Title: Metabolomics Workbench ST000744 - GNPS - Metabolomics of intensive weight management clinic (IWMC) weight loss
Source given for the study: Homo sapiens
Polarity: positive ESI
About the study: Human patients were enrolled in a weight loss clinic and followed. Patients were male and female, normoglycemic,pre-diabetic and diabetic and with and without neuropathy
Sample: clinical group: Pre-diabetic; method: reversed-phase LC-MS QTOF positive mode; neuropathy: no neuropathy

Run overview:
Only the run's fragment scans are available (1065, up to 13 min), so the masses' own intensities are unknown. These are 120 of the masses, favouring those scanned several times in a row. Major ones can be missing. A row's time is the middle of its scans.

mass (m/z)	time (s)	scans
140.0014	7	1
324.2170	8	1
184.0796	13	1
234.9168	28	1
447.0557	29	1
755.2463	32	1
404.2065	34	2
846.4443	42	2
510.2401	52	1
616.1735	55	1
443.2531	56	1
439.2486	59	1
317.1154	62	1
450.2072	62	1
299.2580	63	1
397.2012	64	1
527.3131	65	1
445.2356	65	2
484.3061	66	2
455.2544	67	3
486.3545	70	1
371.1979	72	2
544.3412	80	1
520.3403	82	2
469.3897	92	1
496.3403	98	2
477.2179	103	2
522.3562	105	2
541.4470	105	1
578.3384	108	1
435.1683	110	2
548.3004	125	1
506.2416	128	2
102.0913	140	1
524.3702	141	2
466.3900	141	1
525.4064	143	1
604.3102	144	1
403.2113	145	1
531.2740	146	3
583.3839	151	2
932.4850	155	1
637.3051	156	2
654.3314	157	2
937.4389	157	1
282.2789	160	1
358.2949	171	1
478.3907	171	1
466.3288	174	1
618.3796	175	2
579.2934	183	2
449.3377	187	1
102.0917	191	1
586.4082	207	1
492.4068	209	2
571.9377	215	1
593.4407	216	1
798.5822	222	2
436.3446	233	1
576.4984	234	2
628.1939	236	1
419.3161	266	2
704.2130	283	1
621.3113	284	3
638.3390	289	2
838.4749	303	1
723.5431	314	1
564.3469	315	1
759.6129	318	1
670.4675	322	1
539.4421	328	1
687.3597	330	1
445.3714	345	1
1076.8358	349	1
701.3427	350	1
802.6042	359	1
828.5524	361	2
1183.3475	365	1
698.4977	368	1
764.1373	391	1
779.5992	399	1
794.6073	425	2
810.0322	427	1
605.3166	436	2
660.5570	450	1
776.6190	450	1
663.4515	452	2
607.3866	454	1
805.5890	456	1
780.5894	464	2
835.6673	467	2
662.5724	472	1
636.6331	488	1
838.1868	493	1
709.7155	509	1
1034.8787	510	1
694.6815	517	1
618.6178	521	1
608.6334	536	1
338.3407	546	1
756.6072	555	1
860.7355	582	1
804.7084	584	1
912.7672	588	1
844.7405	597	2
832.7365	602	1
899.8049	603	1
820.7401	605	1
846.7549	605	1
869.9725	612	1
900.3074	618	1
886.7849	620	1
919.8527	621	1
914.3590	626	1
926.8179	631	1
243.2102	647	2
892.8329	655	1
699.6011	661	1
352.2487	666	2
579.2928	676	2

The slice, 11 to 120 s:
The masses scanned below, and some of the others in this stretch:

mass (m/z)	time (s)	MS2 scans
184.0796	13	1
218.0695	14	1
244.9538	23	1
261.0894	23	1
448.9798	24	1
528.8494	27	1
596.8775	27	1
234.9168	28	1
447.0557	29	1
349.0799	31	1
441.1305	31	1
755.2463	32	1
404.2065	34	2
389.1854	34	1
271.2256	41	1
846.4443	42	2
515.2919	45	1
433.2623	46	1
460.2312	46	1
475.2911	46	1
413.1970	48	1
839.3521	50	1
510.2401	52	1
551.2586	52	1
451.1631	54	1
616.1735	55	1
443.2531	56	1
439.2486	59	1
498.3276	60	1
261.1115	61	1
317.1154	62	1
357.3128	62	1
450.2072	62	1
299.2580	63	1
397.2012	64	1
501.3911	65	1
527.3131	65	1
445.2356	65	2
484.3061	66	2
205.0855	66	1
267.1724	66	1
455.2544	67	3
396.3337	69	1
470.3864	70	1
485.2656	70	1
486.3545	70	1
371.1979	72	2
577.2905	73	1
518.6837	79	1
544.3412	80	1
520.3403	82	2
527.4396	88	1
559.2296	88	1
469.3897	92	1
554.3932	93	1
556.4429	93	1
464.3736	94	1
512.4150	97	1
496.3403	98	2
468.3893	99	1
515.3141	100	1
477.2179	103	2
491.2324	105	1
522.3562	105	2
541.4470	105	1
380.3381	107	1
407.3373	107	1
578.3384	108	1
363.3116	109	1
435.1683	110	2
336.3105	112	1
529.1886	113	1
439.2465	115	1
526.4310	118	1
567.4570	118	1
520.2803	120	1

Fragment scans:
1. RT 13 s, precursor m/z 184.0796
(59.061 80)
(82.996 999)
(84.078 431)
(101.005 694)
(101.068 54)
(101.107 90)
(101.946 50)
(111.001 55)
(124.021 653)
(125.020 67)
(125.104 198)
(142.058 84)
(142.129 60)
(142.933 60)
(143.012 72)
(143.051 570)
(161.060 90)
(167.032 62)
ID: Low-mass fragments fit 59.061 C2H7N2+.

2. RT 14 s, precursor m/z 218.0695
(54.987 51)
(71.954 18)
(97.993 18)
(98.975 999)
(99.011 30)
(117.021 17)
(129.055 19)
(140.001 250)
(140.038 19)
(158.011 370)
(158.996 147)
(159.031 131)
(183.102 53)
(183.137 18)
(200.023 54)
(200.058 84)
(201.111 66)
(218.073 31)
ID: Likely calcium adduct ion: CaC7H16NO4+.

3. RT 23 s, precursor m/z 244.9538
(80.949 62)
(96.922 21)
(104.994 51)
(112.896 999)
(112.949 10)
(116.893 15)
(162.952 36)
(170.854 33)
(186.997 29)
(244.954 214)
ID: Reads as inorganic or metal-containing ion.

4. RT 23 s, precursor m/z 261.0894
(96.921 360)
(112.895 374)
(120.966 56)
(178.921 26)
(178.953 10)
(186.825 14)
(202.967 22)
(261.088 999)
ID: Reads as inorganic or metal-containing ion.

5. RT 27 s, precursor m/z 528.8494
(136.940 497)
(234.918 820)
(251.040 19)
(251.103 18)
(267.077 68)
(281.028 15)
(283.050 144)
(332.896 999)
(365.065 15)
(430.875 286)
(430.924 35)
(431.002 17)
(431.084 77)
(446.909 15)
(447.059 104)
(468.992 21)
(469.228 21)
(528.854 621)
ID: Reads as inorganic or metal-containing ion.

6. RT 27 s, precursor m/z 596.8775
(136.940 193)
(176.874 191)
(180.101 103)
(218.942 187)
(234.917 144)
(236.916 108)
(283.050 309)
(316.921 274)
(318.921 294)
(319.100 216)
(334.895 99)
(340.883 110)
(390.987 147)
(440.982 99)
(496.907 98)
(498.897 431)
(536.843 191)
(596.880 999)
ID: Reads as inorganic or metal-containing ion.

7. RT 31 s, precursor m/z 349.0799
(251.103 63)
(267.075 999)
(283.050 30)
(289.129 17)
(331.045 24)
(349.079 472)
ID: Tentative formulas, best first: C10H23O9P2+ 0.10.

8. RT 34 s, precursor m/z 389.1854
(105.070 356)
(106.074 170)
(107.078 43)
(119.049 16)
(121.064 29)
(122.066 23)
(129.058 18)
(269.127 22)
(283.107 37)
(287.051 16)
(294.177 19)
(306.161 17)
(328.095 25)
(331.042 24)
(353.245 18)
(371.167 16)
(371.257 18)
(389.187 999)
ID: Low-mass fragments fit 105.070 C8H9+. Tentative formulas, best first: C24H25N2O3+ 0.28.

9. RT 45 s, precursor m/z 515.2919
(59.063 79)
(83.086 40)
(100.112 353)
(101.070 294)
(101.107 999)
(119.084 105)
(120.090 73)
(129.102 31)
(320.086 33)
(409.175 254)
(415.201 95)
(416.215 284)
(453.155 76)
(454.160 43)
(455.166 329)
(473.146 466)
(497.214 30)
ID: Low-mass fragments fit 101.107 C5H13N2+, 101.070 C4H9N2O+, 100.112 C6H14N+.

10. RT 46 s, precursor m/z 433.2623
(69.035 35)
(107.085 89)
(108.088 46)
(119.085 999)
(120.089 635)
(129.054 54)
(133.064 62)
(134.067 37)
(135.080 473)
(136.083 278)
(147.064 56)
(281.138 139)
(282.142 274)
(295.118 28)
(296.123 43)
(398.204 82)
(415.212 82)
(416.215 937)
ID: Low-mass fragments fit 119.085 C9H11+, 107.085 C8H11+.

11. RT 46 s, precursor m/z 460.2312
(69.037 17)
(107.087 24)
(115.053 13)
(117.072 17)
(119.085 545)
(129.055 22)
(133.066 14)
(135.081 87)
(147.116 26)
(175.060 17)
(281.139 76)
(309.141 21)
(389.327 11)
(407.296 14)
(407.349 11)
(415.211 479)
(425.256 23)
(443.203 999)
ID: Likely formula C25H30O7 ([M+NH4]+, ion C25H34NO7+). A better scan would help confirm this.
Peak assignments:
- 119.085 C9H11+
- 135.081 C9H11O+
- 281.139 C15H21O5+
- 415.211 C24H31O6+

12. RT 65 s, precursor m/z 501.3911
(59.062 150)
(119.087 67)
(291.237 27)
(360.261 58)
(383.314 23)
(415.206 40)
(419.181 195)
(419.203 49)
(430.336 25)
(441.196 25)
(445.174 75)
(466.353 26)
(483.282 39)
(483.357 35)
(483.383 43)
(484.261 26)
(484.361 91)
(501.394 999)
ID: Precursor loses NH3 to 484.361, H2O + NH3 to 466.353.

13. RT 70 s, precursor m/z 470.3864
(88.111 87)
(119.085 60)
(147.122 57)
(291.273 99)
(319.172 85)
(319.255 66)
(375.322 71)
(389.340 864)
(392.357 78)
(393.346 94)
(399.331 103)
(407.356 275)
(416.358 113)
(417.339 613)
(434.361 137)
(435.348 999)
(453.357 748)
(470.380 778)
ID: Ion formula probably C27H52NO5+. A better scan would help confirm this.
Peak assignments:
- 119.085 C9H11+
- 389.340 C26H45O2+
- 434.361 C27H48NO3+
- 435.348 C27H47O4+
- 453.357 C27H49O5+
- 470.380 C27H52NO5+ precursor

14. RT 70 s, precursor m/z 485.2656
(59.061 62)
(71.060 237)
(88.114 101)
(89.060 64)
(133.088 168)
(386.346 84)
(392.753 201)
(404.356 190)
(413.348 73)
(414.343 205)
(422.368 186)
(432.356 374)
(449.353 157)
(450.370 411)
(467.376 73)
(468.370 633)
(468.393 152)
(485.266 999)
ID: Low-mass fragments fit 89.060 C4H9O2+, 71.060 C3H7N2+, 59.061 C2H7N2+.

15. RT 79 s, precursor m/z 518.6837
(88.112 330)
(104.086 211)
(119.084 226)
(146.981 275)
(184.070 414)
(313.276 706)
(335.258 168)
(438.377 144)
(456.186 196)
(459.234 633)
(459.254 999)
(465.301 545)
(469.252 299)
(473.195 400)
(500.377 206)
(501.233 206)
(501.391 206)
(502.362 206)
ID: Low-mass fragments fit 88.112 C5H14N+.

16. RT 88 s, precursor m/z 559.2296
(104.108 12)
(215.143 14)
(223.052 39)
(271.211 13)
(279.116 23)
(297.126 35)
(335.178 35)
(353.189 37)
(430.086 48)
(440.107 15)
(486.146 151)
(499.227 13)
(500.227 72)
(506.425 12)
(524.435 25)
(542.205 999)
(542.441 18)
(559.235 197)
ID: Not annotated.

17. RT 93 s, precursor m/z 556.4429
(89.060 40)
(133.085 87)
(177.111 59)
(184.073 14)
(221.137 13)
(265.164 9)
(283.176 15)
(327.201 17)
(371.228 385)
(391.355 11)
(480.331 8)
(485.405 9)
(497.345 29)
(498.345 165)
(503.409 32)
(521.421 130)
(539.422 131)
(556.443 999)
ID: Tentatively Octaethylene glycol monododecyl ether, CCCCCCCCCCCCOCCOCCOCCOCCOCCOCCOCCOCCO or a related isomer (C28H58O9, [M+NH4]+). Class: Organooxygen compounds.
Peak assignments:
- 89.060 C4H9O2+
- 133.085 C6H13O3+
- 177.111 C8H17O4+
- 327.201 C14H31O8+
- 371.228 C16H35O9+
- 556.443 C28H62NO9+ precursor

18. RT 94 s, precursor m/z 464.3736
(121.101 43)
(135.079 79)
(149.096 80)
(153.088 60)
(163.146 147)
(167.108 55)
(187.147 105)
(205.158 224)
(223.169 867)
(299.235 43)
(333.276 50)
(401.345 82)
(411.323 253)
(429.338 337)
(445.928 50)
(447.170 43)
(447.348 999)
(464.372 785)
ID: Ion formula probably C28H50NO4+. Another ion of the same compound would help confirm this.

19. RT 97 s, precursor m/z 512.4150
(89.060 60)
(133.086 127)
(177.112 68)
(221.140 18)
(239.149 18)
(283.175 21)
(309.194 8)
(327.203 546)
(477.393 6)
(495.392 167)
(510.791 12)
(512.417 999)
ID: Ion formula probably C26H58NO8+. A better scan would help confirm this.

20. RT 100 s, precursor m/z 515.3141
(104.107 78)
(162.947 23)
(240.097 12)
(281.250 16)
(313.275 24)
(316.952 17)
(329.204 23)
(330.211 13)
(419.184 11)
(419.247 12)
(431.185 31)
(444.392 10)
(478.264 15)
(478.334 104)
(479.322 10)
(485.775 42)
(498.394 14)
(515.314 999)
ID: Low-mass fragments fit 104.107 C5H14NO+. Often a marker: 104.107 (choline); isomers are possible.

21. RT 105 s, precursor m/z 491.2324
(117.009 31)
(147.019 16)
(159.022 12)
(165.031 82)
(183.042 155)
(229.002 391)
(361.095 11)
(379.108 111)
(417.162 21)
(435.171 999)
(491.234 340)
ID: Ion formula probably C23H41O7P2+. Class: Benzene and substituted derivatives.
Peak assignments:
- 165.031 C5H10O4P+
- 229.002 C5H11O6P2+
- 379.108 C15H25O7P2+
- 435.171 C19H33O7P2+
- 491.234 C23H41O7P2+ precursor

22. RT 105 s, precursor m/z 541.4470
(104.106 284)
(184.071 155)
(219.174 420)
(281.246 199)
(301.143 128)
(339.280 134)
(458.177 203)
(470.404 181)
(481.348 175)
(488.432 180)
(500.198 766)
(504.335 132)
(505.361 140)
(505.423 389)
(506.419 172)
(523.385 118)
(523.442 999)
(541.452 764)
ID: Ion formula C32H61O6+; adduct and structure open. A better scan would help confirm this.

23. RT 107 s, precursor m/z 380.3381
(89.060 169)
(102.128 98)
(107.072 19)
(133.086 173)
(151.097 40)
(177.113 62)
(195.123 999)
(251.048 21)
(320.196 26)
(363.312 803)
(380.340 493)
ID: Likely 3,6,9,12-Tetraoxatetracosan-1-ol, CCCCCCCCCCCCOCCOCCOCCOCCO or a close isomer (C20H42O5, [M+NH4]+). Class: Organooxygen compounds.
Peak assignments:
- 195.123 C8H19O5+
- 380.340 C20H46NO5+ precursor

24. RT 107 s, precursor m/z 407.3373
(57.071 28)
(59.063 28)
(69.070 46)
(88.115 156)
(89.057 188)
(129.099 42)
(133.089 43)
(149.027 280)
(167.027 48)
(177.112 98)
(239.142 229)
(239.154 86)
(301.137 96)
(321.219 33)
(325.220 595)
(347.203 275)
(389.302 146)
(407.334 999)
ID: Ion formula C22H47O6+; adduct and structure open. A better scan would help confirm this.

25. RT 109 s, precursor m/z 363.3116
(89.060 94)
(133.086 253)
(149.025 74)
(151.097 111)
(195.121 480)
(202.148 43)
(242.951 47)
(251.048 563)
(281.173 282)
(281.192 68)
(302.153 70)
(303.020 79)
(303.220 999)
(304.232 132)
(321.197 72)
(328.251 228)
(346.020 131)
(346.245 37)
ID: Appears at about the same time as scan 23, and the two masses fit one molecule, C20H42O5, as [M+NH4]+ there and [M+H]+ here. So this ion is probably C20H43O5+.

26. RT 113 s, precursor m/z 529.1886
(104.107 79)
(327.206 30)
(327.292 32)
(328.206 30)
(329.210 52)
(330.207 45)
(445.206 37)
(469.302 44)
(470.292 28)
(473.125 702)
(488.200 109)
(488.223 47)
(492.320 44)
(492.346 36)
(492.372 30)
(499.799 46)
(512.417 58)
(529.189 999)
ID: Precursor loses C4H8 to 473.125. Low-mass fragments fit 104.107 C5H14NO+.

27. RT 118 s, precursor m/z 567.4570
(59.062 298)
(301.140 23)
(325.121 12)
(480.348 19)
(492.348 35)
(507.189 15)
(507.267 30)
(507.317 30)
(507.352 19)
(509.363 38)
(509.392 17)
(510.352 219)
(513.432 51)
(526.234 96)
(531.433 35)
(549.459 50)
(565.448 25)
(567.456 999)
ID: Ion formula probably C29H63N2O8+. Another ion of the same compound would help confirm this.

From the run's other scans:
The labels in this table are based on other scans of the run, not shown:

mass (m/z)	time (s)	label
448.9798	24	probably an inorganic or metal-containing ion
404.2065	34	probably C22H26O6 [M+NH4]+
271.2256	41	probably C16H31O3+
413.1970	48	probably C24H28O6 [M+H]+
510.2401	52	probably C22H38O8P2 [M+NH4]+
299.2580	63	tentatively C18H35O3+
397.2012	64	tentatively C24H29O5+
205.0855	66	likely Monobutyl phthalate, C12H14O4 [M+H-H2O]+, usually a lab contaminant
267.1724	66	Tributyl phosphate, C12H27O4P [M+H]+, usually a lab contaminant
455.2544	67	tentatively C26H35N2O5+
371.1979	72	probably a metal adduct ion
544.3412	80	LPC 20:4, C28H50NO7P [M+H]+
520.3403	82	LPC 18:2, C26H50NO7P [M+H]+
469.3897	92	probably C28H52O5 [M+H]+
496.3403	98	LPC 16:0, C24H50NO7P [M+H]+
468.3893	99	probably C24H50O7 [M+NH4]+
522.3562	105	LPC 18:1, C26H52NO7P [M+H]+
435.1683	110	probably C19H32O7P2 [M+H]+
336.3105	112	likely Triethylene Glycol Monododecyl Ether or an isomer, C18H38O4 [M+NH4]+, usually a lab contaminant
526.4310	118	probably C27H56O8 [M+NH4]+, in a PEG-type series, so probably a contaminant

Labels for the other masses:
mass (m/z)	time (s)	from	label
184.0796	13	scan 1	unknown
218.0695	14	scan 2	probably a calcium adduct ion
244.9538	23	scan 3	probably an inorganic or metal-containing ion
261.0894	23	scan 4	probably an inorganic or metal-containing ion
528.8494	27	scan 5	probably an inorganic or metal-containing ion
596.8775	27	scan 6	probably an inorganic or metal-containing ion
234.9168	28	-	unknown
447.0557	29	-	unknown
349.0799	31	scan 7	unknown
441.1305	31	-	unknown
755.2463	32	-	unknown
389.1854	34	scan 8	unknown
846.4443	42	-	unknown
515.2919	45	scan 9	unknown
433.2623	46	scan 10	unknown
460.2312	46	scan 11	probably C25H30O7 [M+NH4]+
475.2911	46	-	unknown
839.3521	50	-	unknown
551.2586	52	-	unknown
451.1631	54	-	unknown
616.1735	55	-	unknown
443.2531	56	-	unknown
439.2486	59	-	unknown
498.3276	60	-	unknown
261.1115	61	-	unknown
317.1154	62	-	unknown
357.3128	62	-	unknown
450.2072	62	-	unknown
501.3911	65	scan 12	unknown
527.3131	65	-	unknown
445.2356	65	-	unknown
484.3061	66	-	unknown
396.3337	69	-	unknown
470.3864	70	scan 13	tentatively C27H52NO5+
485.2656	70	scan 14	unknown
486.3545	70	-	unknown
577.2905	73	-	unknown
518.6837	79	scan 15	unknown
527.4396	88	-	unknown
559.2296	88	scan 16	unknown
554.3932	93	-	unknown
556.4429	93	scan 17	tentatively Octaethylene glycol monododecyl ether or an isomer, C28H58O9 [M+NH4]+, usually a lab contaminant
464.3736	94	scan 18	tentatively C28H50NO4+
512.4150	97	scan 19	tentatively C26H58NO8+
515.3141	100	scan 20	unknown
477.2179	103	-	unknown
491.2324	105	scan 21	tentatively C23H41O7P2+
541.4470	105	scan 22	probably C32H61O6+
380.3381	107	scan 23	likely 3,6,9,12-Tetraoxatetracosan-1-ol or an isomer, C20H42O5 [M+NH4]+, usually a lab contaminant
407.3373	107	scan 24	probably C22H47O6+
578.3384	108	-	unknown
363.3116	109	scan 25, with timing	probably [M+H]+ of the molecule that gives 380.3381 (likely 3,6,9,12-Tetraoxatetracosan-1-ol or an isomer), usually a lab contaminant
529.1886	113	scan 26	unknown
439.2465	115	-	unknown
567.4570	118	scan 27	tentatively C29H63N2O8+
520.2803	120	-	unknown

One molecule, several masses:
- At 107 s, 2 masses probably come from one molecule, likely 3,6,9,12-Tetraoxatetracosan-1-ol or an isomer (C20H42O5), usually a lab contaminant: 380.3381 [M+NH4]+ and 363.3116 [M+H]+.